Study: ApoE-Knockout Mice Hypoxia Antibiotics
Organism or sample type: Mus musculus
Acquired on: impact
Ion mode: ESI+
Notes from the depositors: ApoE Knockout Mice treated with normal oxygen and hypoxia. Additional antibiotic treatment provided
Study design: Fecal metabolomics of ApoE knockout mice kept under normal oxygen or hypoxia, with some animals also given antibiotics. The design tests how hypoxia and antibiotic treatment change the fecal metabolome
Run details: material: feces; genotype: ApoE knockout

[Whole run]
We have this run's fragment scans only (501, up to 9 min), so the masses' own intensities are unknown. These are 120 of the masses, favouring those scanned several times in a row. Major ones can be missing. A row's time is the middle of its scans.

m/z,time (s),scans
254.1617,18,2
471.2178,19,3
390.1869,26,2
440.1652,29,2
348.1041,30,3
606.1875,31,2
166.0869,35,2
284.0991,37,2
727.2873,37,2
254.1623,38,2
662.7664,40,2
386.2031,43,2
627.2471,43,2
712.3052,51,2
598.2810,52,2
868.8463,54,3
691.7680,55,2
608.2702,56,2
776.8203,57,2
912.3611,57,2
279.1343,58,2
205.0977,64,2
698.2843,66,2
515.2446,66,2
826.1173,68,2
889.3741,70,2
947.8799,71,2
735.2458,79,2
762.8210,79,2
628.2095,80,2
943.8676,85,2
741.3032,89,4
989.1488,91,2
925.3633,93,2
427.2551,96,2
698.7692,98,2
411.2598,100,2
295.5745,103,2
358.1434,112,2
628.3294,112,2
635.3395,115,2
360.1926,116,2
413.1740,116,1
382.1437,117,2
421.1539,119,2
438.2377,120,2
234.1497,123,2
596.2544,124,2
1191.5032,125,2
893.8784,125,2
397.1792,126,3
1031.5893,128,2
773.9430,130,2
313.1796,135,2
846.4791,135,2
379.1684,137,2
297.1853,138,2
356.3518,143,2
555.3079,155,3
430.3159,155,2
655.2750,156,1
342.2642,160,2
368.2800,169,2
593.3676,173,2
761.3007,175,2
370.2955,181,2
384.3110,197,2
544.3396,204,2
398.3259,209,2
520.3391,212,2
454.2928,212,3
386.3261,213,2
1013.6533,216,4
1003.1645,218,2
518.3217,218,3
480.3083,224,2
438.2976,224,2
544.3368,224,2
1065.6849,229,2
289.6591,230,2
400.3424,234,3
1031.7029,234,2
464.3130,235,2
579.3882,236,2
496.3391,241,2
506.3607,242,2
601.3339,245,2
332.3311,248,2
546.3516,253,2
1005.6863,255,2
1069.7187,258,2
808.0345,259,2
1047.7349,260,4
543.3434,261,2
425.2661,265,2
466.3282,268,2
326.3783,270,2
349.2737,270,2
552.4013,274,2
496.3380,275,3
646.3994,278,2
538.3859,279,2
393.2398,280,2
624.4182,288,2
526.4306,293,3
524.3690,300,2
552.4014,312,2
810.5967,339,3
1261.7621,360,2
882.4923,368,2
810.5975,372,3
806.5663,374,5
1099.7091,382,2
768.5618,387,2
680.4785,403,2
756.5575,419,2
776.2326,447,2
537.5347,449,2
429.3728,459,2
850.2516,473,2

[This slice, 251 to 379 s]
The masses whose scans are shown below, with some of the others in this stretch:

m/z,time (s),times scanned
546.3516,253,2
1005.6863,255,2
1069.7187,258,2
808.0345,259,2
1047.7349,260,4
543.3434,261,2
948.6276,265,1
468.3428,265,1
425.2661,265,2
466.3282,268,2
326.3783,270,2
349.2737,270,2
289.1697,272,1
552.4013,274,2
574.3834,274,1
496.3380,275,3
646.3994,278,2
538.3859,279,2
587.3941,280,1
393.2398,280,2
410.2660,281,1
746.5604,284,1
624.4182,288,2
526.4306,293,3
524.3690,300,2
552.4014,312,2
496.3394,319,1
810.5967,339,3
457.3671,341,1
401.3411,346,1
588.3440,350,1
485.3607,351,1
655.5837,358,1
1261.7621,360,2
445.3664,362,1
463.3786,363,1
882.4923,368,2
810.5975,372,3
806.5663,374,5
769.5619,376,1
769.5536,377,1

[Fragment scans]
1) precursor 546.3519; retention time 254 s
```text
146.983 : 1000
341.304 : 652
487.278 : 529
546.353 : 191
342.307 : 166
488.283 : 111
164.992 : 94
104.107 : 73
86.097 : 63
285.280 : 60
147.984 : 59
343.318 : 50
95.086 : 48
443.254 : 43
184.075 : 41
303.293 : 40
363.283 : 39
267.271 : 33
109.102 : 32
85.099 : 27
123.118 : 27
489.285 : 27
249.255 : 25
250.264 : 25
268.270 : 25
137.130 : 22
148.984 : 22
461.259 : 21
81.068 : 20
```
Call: Probably LPC 18:0, C26H54NO7P, as [M+Na]+.
Peaks:
  m/z 86.097 C5H12N+
  m/z 95.086 C7H11+
  m/z 104.107 C5H14NO+
  m/z 146.983 C2H5NaO4P+
  m/z 164.992 C2H7NaO5P+
  m/z 285.280 C18H37O2+
  m/z 341.304 C21H41O3+
  m/z 343.318 C21H43O3+
  m/z 443.254 C21H41NaO6P+
  m/z 487.278 C23H45NaO7P+
  m/z 546.353 precursor

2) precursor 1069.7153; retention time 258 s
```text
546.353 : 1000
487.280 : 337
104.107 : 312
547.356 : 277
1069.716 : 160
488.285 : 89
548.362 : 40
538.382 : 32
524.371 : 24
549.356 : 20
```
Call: Comes out with scan 1, and together they fit one molecule, C26H54NO7P, as [M+Na]+ there and [2M+Na]+ here. That would make the ion C52H108N2NaO14P2+.

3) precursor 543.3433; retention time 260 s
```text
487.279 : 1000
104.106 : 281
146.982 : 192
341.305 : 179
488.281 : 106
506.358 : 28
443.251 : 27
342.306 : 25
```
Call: Probably LPS 18:0, C24H48NO9P, as [M+NH4]+. Another ion of the same compound would help confirm this.
Peaks:
  m/z 104.106 C5H14NO+
  m/z 341.305 C21H41O3+
  m/z 487.279 C20H44N2O9P+

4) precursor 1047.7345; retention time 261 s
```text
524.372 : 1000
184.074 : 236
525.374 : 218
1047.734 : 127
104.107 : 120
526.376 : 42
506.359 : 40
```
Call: Ion formula C52H109N2O14P2+; adduct and structure open. Some main peaks are unassigned, so the spectrum may be mixed.

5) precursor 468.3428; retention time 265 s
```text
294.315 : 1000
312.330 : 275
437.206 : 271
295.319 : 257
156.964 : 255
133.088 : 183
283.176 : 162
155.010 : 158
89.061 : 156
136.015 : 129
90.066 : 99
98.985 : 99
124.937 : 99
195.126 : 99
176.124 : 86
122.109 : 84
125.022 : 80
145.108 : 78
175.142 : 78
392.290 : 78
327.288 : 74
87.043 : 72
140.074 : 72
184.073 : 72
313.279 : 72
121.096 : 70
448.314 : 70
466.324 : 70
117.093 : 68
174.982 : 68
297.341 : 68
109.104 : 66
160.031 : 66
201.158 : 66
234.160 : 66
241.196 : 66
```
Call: Ion formula probably C23H51NO6P+.
Peaks:
  m/z 87.043 C4H7O2+
  m/z 98.985 H4O4P+
  m/z 155.010 C3H8O5P+
  m/z 184.073 C5H15NO4P+
  m/z 241.196 C18H25+
  m/z 294.315 C20H40N+
  m/z 327.288 C20H39O3+
  m/z 392.290 C20H43NO4P+

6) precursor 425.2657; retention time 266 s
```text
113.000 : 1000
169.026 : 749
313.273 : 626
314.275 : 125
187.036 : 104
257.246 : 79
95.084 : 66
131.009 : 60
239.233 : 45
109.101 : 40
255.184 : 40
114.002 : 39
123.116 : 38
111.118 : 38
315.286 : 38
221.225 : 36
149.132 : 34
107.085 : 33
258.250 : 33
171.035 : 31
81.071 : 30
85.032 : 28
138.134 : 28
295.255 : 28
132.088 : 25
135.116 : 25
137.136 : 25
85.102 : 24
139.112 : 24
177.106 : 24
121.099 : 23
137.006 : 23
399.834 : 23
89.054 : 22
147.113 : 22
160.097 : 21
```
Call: [M+H]+ of C20H41O7P; a weak lead is CCCCCCCCCCCCCCCC(=O)OCC(O)COP(=O)(O)OC or something close to it. Likely class: Glycerophospholipids.
Peaks:
  m/z 113.000 CH6O4P+
  m/z 169.026 C4H10O5P+
  m/z 187.036 C4H12O6P+
  m/z 257.246 C16H33O2+
  m/z 313.273 C19H37O3+

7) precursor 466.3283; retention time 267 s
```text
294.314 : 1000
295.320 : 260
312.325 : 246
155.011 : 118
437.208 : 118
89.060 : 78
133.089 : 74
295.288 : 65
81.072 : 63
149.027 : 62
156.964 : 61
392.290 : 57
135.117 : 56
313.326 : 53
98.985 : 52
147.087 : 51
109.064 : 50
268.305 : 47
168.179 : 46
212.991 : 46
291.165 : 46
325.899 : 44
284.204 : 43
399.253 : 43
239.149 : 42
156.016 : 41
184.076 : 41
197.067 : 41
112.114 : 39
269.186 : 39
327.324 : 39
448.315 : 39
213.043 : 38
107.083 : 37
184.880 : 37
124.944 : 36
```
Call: Probably LPE O-18:1, C23H48NO6P, as [M+H]+.
Peaks:
  m/z 98.985 H4O4P+
  m/z 109.064 C7H9O+
  m/z 135.117 C10H15+
  m/z 155.011 C3H8O5P+
  m/z 294.314 C20H40N+
  m/z 312.325 C20H42NO+
  m/z 392.290 C20H43NO4P+

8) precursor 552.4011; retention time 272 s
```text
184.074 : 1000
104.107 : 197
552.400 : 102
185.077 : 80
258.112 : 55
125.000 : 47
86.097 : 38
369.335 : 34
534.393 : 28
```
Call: Fragments are those of a lysophosphatidylcholine. Mass fits LPC 20:0, C28H58NO7P, as [M+H]+. The spectrum gives chain length, not branching or attachment site.
Peaks:
  m/z 104.107 C5H14NO+
  m/z 125.000 C2H6O4P+
  m/z 552.400 precursor

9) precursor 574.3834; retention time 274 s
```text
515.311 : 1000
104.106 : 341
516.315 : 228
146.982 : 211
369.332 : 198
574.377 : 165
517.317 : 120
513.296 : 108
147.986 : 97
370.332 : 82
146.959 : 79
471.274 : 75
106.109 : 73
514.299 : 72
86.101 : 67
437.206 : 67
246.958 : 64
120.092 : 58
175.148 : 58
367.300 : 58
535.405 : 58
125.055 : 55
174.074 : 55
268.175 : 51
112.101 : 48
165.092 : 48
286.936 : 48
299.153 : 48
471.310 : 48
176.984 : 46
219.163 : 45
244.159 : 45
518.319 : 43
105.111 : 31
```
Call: Comes out with scan 8, and together they fit one molecule, C28H58NO7P, as [M+H]+ there and [M+Na]+ here. So this ion is probably C28H58NNaO7P+.
Peaks:
  m/z 104.106 C5H14NO+
  m/z 146.982 C2H5NaO4P+
  m/z 165.092 C10H13O2+
  m/z 174.074 C5H13NNaO4+
  m/z 175.148 C13H19+
  m/z 370.332 C22H44NO3+
  m/z 515.311 C25H49NaO7P+
  m/z 574.377 precursor

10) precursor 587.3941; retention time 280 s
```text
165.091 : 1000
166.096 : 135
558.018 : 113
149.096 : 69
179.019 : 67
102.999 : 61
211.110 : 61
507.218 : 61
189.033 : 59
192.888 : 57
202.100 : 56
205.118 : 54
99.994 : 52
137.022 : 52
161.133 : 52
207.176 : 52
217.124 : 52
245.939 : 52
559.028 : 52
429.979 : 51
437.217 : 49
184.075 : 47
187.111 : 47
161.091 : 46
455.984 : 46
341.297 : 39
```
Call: Ion formula probably C35H55O7+. Likely class: Prenol lipids.
Peaks:
  m/z 137.022 C7H5O3+
  m/z 149.096 C10H13O+
  m/z 161.133 C12H17+
  m/z 165.091 C10H13O2+
  m/z 179.019 C5H7O7+
  m/z 187.111 C13H15O+
  m/z 211.110 C15H15O+

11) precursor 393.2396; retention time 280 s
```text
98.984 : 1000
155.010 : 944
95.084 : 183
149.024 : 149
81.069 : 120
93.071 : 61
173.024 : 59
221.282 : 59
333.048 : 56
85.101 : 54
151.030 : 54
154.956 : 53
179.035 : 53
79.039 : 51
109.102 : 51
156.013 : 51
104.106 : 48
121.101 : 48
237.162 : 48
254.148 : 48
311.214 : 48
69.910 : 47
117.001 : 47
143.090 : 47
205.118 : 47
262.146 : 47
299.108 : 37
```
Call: Ion formula C19H38O6P+; adduct and structure open. Likely class: Glycerophospholipids.
Peaks:
  m/z 79.039 C2H7O3+
  m/z 81.069 C6H9+
  m/z 85.101 C6H13+
  m/z 93.071 C7H9+
  m/z 98.984 H4O4P+
  m/z 109.102 C8H13+
  m/z 121.101 C9H13+
  m/z 149.024 C8H5O3+
  m/z 155.010 C3H8O5P+
  m/z 237.162 C11H26O3P+

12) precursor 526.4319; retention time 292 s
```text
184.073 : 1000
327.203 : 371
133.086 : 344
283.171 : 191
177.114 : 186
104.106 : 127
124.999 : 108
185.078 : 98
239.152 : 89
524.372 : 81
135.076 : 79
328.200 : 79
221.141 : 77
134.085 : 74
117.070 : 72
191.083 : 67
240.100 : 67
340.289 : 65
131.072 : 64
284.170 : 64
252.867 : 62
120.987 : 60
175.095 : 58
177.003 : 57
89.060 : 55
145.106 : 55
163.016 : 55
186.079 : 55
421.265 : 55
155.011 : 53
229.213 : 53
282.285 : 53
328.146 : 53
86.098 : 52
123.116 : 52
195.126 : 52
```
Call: By mass alone: 117.070 C9H9+, 104.106 C5H14NO+, 89.060 C4H9O2+.

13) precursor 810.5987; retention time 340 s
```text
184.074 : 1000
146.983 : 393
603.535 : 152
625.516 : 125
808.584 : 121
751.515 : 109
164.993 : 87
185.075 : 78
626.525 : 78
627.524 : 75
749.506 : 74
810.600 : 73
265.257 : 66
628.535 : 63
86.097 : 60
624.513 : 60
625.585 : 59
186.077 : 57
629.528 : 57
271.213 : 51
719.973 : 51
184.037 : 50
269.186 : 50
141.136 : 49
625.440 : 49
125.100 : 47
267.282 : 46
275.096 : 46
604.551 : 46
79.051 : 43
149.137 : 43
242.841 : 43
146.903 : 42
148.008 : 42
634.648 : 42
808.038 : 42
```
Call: Probably PC 38:4, C46H84NO8P, as [M+H]+.
Peaks:
  m/z 86.097 C5H12N+
  m/z 146.983 C4H4O4P+
  m/z 184.037 C4H11NO5P+
  m/z 184.074 C5H15NO4P+
  m/z 269.186 C12H30O4P+
  m/z 603.535 C39H71O4+
  m/z 624.513 C37H71NO4P+
  m/z 810.600 precursor

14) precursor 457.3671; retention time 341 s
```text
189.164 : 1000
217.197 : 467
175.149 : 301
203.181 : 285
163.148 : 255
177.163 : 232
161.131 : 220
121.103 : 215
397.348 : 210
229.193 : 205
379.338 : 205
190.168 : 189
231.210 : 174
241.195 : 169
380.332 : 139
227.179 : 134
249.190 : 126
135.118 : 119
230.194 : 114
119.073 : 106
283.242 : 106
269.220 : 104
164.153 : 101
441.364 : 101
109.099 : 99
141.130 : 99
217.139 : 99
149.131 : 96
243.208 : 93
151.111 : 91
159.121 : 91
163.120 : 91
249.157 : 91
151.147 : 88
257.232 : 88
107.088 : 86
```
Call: Ion C30H49O3+, likely [M+H]+ of C30H48O3; structure open.
Peaks:
  m/z 135.118 C10H15+
  m/z 149.131 C11H17+
  m/z 151.111 C10H15O+
  m/z 151.147 C11H19+
  m/z 163.148 C12H19+
  m/z 175.149 C13H19+
  m/z 177.163 C13H21+
  m/z 189.164 C14H21+
  m/z 217.197 C16H25+
  m/z 227.179 C17H23+
  m/z 231.210 C17H27+
  m/z 241.195 C18H25+
  m/z 283.242 C21H31+
  m/z 379.338 C28H43+
  m/z 397.348 C28H45O+
Possible structures for C30H48O3 [M+H]+ (probability):
  Pyrocincholic acid methyl ester, COC(=O)C12CCC3=C(CCC4C3(C)CCC3C(C)(C)C(O)CCC43C)C1CC(C)(C)CC2, p=0.07
  C=C(C)C1CCC2(C(=O)OC)CCC3(C)C(CCC4C5(C)CCC(O)C(C)C5CCC43C)C12, p=0.07
  COC(=O)C12CCC(C)(C)CC1C1=CCC3C4(C)CCC(O)C(C)C4CCC3(C)C1(C)CC2, p=0.05
  COC(=O)C12CCC(C)CC1C1=CCC3C4(C)CCC(O)C(C)(C)C4CCC3(C)C1(C)CC2, p=0.03
  other, p=0.78

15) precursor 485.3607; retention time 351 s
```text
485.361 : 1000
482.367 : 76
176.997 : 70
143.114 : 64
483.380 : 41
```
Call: Ion formula C29H50NaO4+; adduct and structure open. Another ion of the same compound would help confirm this.

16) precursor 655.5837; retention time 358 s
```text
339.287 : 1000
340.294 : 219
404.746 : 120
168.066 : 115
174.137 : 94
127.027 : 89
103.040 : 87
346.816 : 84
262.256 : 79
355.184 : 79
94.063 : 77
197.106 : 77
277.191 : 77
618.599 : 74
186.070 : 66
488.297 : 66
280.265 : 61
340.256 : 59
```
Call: Ion formula probably C38H80NaO6+. This scan alone may not settle the call.
Peaks:
  m/z 103.040 C4H7O3+

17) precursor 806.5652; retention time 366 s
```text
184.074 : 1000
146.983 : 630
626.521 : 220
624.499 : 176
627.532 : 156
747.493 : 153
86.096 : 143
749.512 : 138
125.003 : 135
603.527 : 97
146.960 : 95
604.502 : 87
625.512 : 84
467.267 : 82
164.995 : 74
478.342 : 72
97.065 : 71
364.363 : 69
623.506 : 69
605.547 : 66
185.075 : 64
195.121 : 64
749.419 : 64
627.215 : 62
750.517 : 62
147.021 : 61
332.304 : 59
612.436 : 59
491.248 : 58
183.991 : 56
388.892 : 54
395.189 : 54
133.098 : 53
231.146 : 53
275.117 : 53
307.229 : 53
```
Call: Ion C46H81NO8P+, likely [M+H]+ of C46H80NO8P; structure open.
Peaks:
  m/z 86.096 C5H12N+
  m/z 97.065 C6H9O+
  m/z 146.983 C4H4O4P+
  m/z 147.021 C5H8O3P+
  m/z 164.995 C4H6O5P+
  m/z 605.547 C39H73O4+
  m/z 612.436 C34H63NO6P+
  m/z 627.532 C41H71O4+
  m/z 747.493 C43H72O8P+
  m/z 749.512 C43H74O8P+

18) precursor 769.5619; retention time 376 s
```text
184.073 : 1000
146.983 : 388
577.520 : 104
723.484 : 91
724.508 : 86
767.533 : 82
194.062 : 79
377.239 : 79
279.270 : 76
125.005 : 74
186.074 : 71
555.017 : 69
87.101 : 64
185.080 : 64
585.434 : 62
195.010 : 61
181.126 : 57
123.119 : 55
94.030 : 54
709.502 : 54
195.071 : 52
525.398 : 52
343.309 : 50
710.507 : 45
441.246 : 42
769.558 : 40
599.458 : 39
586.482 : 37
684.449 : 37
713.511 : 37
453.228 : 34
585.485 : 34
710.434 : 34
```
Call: Ion formula probably C43H79NO8P+.

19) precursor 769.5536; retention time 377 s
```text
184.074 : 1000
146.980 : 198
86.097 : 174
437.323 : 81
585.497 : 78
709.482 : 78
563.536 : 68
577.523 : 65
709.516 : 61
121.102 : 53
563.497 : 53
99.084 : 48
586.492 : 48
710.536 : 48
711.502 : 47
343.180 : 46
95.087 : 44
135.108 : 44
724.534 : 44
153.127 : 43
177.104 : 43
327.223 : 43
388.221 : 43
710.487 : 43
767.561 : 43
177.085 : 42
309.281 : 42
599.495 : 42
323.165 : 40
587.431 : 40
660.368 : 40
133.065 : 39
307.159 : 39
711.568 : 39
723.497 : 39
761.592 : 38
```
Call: Ion formula probably C43H79NO8P+.

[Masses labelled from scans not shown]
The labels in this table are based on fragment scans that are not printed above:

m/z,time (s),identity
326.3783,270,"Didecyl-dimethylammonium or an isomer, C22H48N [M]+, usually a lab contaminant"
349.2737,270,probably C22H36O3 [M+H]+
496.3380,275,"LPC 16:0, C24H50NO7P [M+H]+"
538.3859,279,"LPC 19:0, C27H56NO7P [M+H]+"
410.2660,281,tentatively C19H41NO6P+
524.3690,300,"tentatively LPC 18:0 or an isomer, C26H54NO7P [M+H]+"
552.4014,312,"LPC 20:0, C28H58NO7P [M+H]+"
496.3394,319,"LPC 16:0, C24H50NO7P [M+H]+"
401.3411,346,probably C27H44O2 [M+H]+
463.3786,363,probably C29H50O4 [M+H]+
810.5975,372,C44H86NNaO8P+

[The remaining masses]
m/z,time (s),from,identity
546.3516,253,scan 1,"likely LPC 18:0, C26H54NO7P [M+Na]+"
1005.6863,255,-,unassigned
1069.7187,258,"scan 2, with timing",probably [2M+Na]+ of the molecule that gives 546.3516 (likely LPC 18:0)
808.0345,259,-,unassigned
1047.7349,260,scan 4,probably C52H109N2O14P2+ (the spectrum may be mixed)
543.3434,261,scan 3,"likely LPS 18:0, C24H48NO9P [M+NH4]+"
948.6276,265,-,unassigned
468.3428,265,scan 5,tentatively C23H51NO6P+
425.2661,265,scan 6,"tentatively CCCCCCCCCCCCCCCC(=O)OCC(O)COP(=O)(O)OC or an isomer, C20H41O7P [M+H]+"
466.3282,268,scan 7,"likely LPE O-18:1, C23H48NO6P [M+H]+"
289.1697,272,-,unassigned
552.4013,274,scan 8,"LPC 20:0, C28H58NO7P [M+H]+"
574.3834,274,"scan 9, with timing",probably [M+Na]+ of the molecule that gives 552.4013 (LPC 20:0)
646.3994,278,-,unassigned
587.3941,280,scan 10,tentatively C35H55O7+
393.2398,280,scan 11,C19H38O6P+
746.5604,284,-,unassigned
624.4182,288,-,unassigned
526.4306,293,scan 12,unassigned
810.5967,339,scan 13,"likely PC 38:4, C46H84NO8P [M+H]+"
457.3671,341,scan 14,probably C30H48O3 [M+H]+
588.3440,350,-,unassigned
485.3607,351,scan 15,probably C29H50NaO4+
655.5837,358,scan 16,tentatively C38H80NaO6+
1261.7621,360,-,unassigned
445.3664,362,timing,probably [M+H-H2O]+ of the molecule that gives 463.3786 (C29H50O4)
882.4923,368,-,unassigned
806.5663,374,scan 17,probably C46H80NO8P [M+H]+
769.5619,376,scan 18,perhaps an isotope peak of C43H79NO8P+
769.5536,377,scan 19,perhaps an isotope peak of C43H79NO8P+

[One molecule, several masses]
- At 253 s, 2 masses probably come from one molecule, likely LPC 18:0 (C26H54NO7P): 546.3516 [M+Na]+ and 1069.7187 [2M+Na]+.
- At 274 s, 2 masses probably come from one molecule, LPC 20:0 (C28H58NO7P): 552.4013 [M+H]+ and 574.3834 [M+Na]+.
- At 363 s, 2 masses probably come from one molecule, C29H50O4: 463.3786 [M+H]+ and 445.3664 [M+H-H2O]+.